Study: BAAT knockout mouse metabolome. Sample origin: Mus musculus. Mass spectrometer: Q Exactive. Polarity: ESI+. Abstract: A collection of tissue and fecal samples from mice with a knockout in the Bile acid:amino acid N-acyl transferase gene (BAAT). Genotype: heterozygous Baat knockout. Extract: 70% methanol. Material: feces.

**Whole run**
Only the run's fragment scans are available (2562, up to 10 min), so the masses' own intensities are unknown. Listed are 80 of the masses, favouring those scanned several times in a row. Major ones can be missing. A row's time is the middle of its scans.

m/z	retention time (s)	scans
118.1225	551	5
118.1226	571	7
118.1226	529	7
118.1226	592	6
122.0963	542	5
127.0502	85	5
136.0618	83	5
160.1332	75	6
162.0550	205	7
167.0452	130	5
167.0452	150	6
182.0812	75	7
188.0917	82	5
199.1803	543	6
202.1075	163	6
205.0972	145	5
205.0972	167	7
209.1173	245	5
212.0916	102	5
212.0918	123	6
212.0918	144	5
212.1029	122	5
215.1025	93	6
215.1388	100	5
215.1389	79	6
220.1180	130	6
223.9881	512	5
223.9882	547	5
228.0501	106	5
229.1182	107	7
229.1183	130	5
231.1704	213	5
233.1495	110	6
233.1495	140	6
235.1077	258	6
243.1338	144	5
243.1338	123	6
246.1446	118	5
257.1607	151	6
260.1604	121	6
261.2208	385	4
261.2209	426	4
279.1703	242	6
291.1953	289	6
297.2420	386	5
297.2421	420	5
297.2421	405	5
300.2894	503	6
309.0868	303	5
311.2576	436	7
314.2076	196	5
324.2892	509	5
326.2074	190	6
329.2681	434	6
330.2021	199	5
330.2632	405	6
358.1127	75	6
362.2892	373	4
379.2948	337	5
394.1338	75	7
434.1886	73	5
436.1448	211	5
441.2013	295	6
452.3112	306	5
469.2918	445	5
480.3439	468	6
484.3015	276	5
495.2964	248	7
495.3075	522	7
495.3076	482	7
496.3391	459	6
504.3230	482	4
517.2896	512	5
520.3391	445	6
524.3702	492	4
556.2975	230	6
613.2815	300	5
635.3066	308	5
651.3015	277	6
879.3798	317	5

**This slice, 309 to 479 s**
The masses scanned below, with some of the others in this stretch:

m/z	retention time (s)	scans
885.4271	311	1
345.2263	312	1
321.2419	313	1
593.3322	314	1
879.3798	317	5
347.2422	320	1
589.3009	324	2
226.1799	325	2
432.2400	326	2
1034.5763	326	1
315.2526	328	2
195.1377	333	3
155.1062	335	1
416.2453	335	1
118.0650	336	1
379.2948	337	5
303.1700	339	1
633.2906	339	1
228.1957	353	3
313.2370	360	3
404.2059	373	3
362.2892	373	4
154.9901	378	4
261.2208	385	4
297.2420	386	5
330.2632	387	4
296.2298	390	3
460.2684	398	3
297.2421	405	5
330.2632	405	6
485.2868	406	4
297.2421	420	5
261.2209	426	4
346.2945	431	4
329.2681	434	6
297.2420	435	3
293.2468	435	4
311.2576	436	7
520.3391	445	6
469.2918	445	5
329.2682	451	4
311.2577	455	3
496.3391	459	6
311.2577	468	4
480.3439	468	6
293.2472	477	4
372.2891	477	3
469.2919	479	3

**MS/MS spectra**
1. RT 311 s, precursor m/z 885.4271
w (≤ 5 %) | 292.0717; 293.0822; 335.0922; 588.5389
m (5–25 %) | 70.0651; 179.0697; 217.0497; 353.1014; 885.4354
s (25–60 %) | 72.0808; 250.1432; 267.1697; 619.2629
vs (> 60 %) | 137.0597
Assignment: Fragments with one fitting formula: 72.0808 C4H10N+, 70.0651 C4H8N+. No confident formula. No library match.

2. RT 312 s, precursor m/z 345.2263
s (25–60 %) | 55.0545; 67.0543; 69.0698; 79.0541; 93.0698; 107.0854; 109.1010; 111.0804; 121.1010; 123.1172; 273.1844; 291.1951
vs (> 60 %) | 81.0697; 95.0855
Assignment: Likely formula C18H32O6 ([M+H]+, ion C18H33O6+).
Chance of each structure for C18H32O6 [M+H]+: delta14-9-PhytoF, CCC(O)C=CC(O)C1CC(O)C(CCCCCCCC(=O)O)O1, p=0.11; delta14-10-PhytoF, CCC(O)C=CC1OC(C(O)CCCCCCCC(=O)O)CC1O, p=0.07; FA 18:2+4O, CCC(O)C1CC(O)C(C=CC(O)CCCCCCCC(=O)O)O1, p=0.05; delta10-13-PhytoF, CCC1OC(C(O)C=CC(O)CCCCCCCC(=O)O)CC1O, p=0.05; other, p=0.72
Peaks: 55.0545 C4H7+; 67.0543 C5H7+; 69.0698 C5H9+; 79.0541 C6H7+; 81.0697 C6H9+; 93.0698 C7H9+; 95.0855 C7H11+; 107.0854 C8H11+; 109.1010 C8H13+; 111.0804 C7H11O+; 121.1010 C9H13+; 123.1172 C9H15+; 273.1844 C18H25O2+; 291.1951 C18H27O3+ (3 H2O lost)

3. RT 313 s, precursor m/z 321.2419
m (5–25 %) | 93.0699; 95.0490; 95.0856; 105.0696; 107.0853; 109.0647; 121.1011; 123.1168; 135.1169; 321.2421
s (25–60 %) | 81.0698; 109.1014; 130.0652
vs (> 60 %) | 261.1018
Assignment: Ion formula C20H33O3+; adduct and structure open.
Peaks: 81.0698 C6H9+; 93.0699 C7H9+; 95.0490 C6H7O+; 95.0856 C7H11+; 105.0696 C8H9+; 107.0853 C8H11+; 109.0647 C7H9O+; 109.1014 C8H13+; 121.1011 C9H13+; 123.1168 C9H15+ (C11H18O3 lost); 135.1169 C10H15+ (C10H18O3 lost); 321.2421 C20H33O3+ (precursor)

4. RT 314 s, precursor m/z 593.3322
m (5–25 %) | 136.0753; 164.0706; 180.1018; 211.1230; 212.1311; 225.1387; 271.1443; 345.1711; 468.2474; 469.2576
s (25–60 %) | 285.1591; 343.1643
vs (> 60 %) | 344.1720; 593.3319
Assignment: Likely formula C33H44N4O6 ([M+H]+, ion C33H45N4O6+). Class: Tetrapyrroles and derivatives.
Chance of each structure for C33H44N4O6 [M+H]+: CCC1=C(C)C(CC2=NC(=Cc3[nH]c(CC4NC(=O)C(C)C4CC)c(C)c3CCC(=O)O)C(CCC(=O)O)=C2C)NC1=O (in silico), p=0.17; other, p=0.83
Peaks: 136.0753 C8H10NO+; 164.0706 C9H10NO2+; 180.1018 C10H14NO2+; 211.1230 C14H15N2+; 225.1387 C15H17N2+; 271.1443 C16H19N2O2+; 285.1591 C17H21N2O2+; 343.1643 C19H23N2O4+; 344.1720 C19H24N2O4+•; 468.2474 C26H34N3O5+ (C7H11NO lost); 469.2576 C28H37O6+ (C5H8N4 lost); 593.3319 C33H45N4O6+ (precursor)

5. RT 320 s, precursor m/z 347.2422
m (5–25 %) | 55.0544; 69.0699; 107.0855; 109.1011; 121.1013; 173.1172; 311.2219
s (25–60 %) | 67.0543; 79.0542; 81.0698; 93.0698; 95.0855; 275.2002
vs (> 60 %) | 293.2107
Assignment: Likely formula C18H34O6 ([M+H]+, ion C18H35O6+). Class: Fatty Acyls.
Peaks: 55.0544 C4H7+; 67.0543 C5H7+; 69.0699 C5H9+; 79.0542 C6H7+; 81.0698 C6H9+; 93.0698 C7H9+; 95.0855 C7H11+; 107.0855 C8H11+; 109.1011 C8H13+; 121.1013 C9H13+; 173.1172 C9H17O3+ (C9H18O3 lost); 275.2002 C18H27O2+; 293.2107 C18H29O3+ (3 H2O lost); 311.2219 C18H31O4+ (2 H2O lost)

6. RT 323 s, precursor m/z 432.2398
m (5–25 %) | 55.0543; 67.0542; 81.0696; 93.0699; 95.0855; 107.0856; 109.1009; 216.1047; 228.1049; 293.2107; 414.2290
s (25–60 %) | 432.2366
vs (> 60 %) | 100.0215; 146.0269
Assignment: Best ion formula, uncertain: C21H38NO6S+. A better scan would help confirm this.
Peaks: 55.0543 C4H7+; 67.0542 C5H7+; 81.0696 C6H9+; 93.0699 C7H9+; 95.0855 C7H11+; 100.0215 C4H6NS+; 107.0856 C8H11+; 109.1009 C8H13+; 146.0269 C5H8NO2S+; 216.1047 C10H18NO2S+; 228.1049 C11H18NO2S+; 293.2107 C18H29O3+ (C3H9NO3S lost); 414.2290 C21H36NO5S+ (H2O lost); 432.2366 C21H38NO6S+ (precursor)

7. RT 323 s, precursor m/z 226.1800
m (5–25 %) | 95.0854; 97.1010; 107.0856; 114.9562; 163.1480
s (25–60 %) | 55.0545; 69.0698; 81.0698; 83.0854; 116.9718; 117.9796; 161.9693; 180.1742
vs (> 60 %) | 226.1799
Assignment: Best ion formula, uncertain: C13H24NO2+.
Chance of each structure for C13H25NO3 [M+H-H2O]+: 13-amino-13-oxotridecanoic acid, NC(=O)CCCCCCCCCCCC(=O)O (in silico), p=0.11; other, p=0.89
Peaks: 55.0545 C4H7+ (C9H17NO2 lost); 69.0698 C5H9+ (C8H15NO2 lost); 81.0698 C6H9+ (C7H15NO2 lost); 83.0854 C6H11+ (C7H13NO2 lost); 95.0854 C7H11+ (C6H13NO2 lost); 97.1010 C7H13+ (C6H11NO2 lost); 107.0856 C8H11+ (C5H13NO2 lost); 163.1480 C12H19+ (CH5NO2 lost); 180.1742 C12H22N+ (CH2O2 lost); 226.1799 C13H24NO2+ (precursor)

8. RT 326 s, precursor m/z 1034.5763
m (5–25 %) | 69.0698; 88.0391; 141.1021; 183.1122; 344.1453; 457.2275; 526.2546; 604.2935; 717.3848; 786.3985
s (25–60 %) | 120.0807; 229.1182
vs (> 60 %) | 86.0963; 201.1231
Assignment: Best ion formula, uncertain: C49H80N9O15+.
Peaks: 69.0698 C5H9+; 86.0963 C5H12N+; 88.0391 C3H6NO2+; 120.0807 C8H10N+; 141.1021 C7H13N2O+; 183.1122 C9H15N2O2+; 201.1231 C9H17N2O3+; 229.1182 C10H17N2O4+

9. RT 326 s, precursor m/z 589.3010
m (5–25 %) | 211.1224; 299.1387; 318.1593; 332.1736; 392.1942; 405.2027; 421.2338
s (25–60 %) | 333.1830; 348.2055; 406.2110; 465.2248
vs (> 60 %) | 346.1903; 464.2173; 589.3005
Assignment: Likely formula C33H40N4O6 ([M+H]+, ion C33H41N4O6+). Class: Tetrapyrroles and derivatives.
Chance of each structure for C33H40N4O6 [M+H]+: CC=C1C(=CC2=NC(=Cc3[nH]c(CC4NC(=O)C(CC)=C4C)c(C)c3CCC(=O)O)C(CCC(=O)O)=C2C)NC(=O)C1C (in silico), p=0.10; other, p=0.90
Peaks: 211.1224 C14H15N2+; 299.1387 C17H19N2O3+; 318.1593 C20H20N3O+; 333.1830 C21H23N3O+•; 346.1903 C22H24N3O+; 348.2055 C22H26N3O+; 392.1942 C20H28N2O6+•; 405.2027 C21H29N2O6+ (C12H12N2 lost); 406.2110 C24H28N3O3+ (C9H13NO3 lost); 421.2338 C22H33N2O6+ (C11H8N2 lost); 464.2173 C26H30N3O5+ (C7H11NO lost); 589.3005 C33H41N4O6+ (precursor)

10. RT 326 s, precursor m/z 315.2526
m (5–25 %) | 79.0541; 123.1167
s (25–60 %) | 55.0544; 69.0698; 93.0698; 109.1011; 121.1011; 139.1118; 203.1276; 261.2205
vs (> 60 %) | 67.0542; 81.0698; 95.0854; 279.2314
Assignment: Tentatively the lipid FA 18:1;O2 (C18H34O4, [M+H]+).
Peaks: 55.0544 C4H7+; 67.0542 C5H7+; 69.0698 C5H9+; 79.0541 C6H7+; 81.0698 C6H9+; 93.0698 C7H9+; 95.0854 C7H11+; 109.1011 C8H13+; 121.1011 C9H13+; 123.1167 C9H15+ (C9H20O4 lost); 139.1118 C9H15O+ (C9H20O3 lost); 203.1276 C10H19O4+ (C8H16 lost); 261.2205 C18H29O+ (3 H2O lost); 279.2314 C18H31O2+ (2 H2O lost)

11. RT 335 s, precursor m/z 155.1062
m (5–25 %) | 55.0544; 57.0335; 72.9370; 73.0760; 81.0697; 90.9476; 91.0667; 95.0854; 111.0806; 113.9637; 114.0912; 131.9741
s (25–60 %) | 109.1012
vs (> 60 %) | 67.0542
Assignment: Likely formula C9H14O2 ([M+H]+, ion C9H15O2+).
Peaks: 55.0544 C4H7+ (C5H8O2 lost); 57.0335 C3H5O+ (C6H10O lost); 67.0542 C5H7+ (C4H8O2 lost); 81.0697 C6H9+ (C3H6O2 lost); 95.0854 C7H11+ (C2H4O2 lost); 109.1012 C8H13+ (CH2O2 lost); 111.0806 C7H11O+ (C2H4O lost)

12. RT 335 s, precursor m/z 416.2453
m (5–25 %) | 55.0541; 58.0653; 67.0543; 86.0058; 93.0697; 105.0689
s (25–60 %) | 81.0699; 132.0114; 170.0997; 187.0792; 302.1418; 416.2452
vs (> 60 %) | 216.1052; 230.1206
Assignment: Formula candidates: C21H38NO5S+, score 0.67. If right, neutral C21H37NO5S, [M+H]+. Under C21H38NO5S+: fragments: 302.1418 C14H24NO4S+, 230.1206 C11H20NO2S+, 216.1052 C10H18NO2S+, 187.0792 C9H15O2S+, 170.0997 C9H16NS+, 132.0114 C4H6NO2S+, 105.0689 C8H9+, 93.0697 C7H9+, 86.0058 C3H4NS+, 81.0699 C6H9+, 67.0543 C5H7+, 58.0653 C3H8N+, 55.0541 C4H7+. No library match.

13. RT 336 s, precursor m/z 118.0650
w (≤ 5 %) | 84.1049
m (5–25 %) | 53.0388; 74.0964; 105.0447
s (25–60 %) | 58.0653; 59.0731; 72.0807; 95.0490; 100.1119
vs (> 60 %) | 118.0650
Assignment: Ion formula C8H8N+; adduct and structure open.

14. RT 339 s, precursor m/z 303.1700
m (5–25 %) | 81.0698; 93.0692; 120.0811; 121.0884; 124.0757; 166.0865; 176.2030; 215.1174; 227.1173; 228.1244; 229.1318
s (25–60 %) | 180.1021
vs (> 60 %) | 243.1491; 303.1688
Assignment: Tentatively CCC1=C(C)C(=O)NC1=Cc1[nH]c(C)c(CCC(=O)O)c1C or a related isomer (C17H22N2O3, [M+H]+).
Chance of each structure for C17H22N2O3 [M+H]+: CCC1=C(C)C(=O)NC1=Cc1[nH]c(C)c(CCC(=O)O)c1C, p=0.36; CCC1=C(CC)C(=Cc2[nH]cc(CCC(=O)O)c2C)NC1=O, p=0.03; other, p=0.61
Peaks: 81.0698 C6H9+; 93.0692 C7H9+; 120.0811 C8H10N+ (C9H13NO3 lost); 121.0884 C8H11N+•; 124.0757 C7H10NO+ (C10H13NO2 lost); 166.0865 C9H12NO2+ (C8H11NO lost); 180.1021 C10H14NO2+ (C7H9NO lost); 215.1174 C13H15N2O+ (C4H8O2 lost); 227.1173 C14H15N2O+ (C3H8O2 lost); 243.1491 C15H19N2O+ (C2H4O2 lost); 303.1688 C17H23N2O3+ (precursor)

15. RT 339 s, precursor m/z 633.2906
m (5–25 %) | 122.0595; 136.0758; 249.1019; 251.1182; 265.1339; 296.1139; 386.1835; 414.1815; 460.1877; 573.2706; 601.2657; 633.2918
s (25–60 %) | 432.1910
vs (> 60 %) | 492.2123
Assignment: Likely formula C34H40N4O8 ([M+H]+, ion C34H41N4O8+). Class: Tetrapyrroles and derivatives.
Chance of each structure for C34H40N4O8 [M+H]+: C=CC1=C(C)C(CC2=NC(=C3c4[nH]c(CC5NC(=O)C(C)=C5CCO)c(C)c4C(=O)C3C(=O)OC)C(CCC(=O)O)C2C)NC1=O (in silico), p=0.15; COC(=O)C1C(=O)c2c([nH]c(Cc3[nH]c(C=O)c(C)c3CCO)c2C)C1=C1N=C(CC2NC(=O)C(C)=C2C)C(C)C1CCC(=O)O (in silico), p=0.03; other, p=0.82
Peaks: 122.0595 C7H8NO+; 136.0758 C8H10NO+; 249.1019 C16H13N2O+; 251.1182 C16H15N2O+; 265.1339 C17H17N2O+; 386.1835 C21H26N2O5+•; 414.1815 C25H24N3O3+; 432.1910 C25H26N3O4+; 492.2123 C27H30N3O6+ (C7H11NO2 lost); 573.2706 C32H37N4O6+ (C2H4O2 lost); 601.2657 C33H37N4O7+ (CH4O lost); 633.2918 C34H41N4O8+ (precursor)

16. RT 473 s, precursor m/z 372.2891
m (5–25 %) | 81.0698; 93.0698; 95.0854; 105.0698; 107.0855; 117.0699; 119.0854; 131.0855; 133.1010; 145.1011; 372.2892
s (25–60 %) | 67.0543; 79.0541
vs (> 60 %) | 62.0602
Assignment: N-acylethanolamine; NAE 22:6; C24H37NO2; [M+H]+.
Peaks: 62.0602 C2H8NO+; 67.0543 C5H7+; 79.0541 C6H7+; 81.0698 C6H9+; 93.0698 C7H9+; 95.0854 C7H11+; 105.0698 C8H9+; 107.0855 C8H11+; 117.0699 C9H9+; 119.0854 C9H11+; 131.0855 C10H11+; 133.1010 C10H13+; 145.1011 C11H13+; 372.2892 C24H38NO2+ (precursor)

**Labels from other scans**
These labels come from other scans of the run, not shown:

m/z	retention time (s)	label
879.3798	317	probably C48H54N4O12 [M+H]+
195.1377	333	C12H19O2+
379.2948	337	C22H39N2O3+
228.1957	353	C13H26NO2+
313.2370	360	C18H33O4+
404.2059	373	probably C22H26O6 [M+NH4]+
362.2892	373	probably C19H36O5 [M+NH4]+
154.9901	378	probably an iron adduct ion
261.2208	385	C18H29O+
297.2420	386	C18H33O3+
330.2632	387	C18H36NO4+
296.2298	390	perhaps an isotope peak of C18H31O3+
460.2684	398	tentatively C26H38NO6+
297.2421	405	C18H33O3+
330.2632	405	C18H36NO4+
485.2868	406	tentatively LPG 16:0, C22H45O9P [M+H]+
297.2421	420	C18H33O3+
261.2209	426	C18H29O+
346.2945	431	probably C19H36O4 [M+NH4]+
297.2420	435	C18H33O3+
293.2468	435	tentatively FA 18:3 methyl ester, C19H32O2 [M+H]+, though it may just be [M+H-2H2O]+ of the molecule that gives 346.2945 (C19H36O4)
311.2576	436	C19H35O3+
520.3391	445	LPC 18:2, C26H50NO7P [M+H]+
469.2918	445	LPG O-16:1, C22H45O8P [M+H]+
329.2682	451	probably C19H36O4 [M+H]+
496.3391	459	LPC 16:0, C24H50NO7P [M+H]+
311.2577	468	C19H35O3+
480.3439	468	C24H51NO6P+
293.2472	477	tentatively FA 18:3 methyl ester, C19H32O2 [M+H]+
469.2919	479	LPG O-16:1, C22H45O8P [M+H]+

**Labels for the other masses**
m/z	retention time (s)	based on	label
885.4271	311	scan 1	unlabelled
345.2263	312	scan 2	probably C18H32O6 [M+H]+
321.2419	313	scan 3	C20H33O3+
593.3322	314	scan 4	probably C33H44N4O6 [M+H]+
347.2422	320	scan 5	probably C18H34O6 [M+H]+
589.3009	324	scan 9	probably C33H40N4O6 [M+H]+
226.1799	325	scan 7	tentatively C13H24NO2+
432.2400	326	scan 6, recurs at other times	tentatively C21H38NO6S+ (perhaps background, or a peak's tail)
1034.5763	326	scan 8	tentatively C49H80N9O15+
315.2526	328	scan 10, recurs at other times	tentatively FA 18:1;O2, C18H34O4 [M+H]+ (perhaps background, or a peak's tail)
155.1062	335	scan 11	probably C9H14O2 [M+H]+
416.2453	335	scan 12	unlabelled
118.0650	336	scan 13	probably C8H8N+
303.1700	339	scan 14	tentatively CCC1=C(C)C(=O)NC1=Cc1[nH]c(C)c(CCC(=O)O)c1C or an isomer, C17H22N2O3 [M+H]+
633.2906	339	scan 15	probably C34H40N4O8 [M+H]+
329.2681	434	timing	probably [M+H]+ of the molecule that gives 346.2945 (C19H36O4)
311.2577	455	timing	probably [M+H-H2O]+ of the molecule that gives 329.2682 (C19H36O4)
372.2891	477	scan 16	NAE 22:6, C24H37NO2 [M+H]+

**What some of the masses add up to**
- At 431 s, 2 masses probably come from one molecule, C19H36O4: 346.2945 [M+NH4]+ and 329.2681 [M+H]+.
- At 451 s, 2 masses probably come from one molecule, C19H36O4: 329.2682 [M+H]+ and 311.2577 [M+H-H2O]+.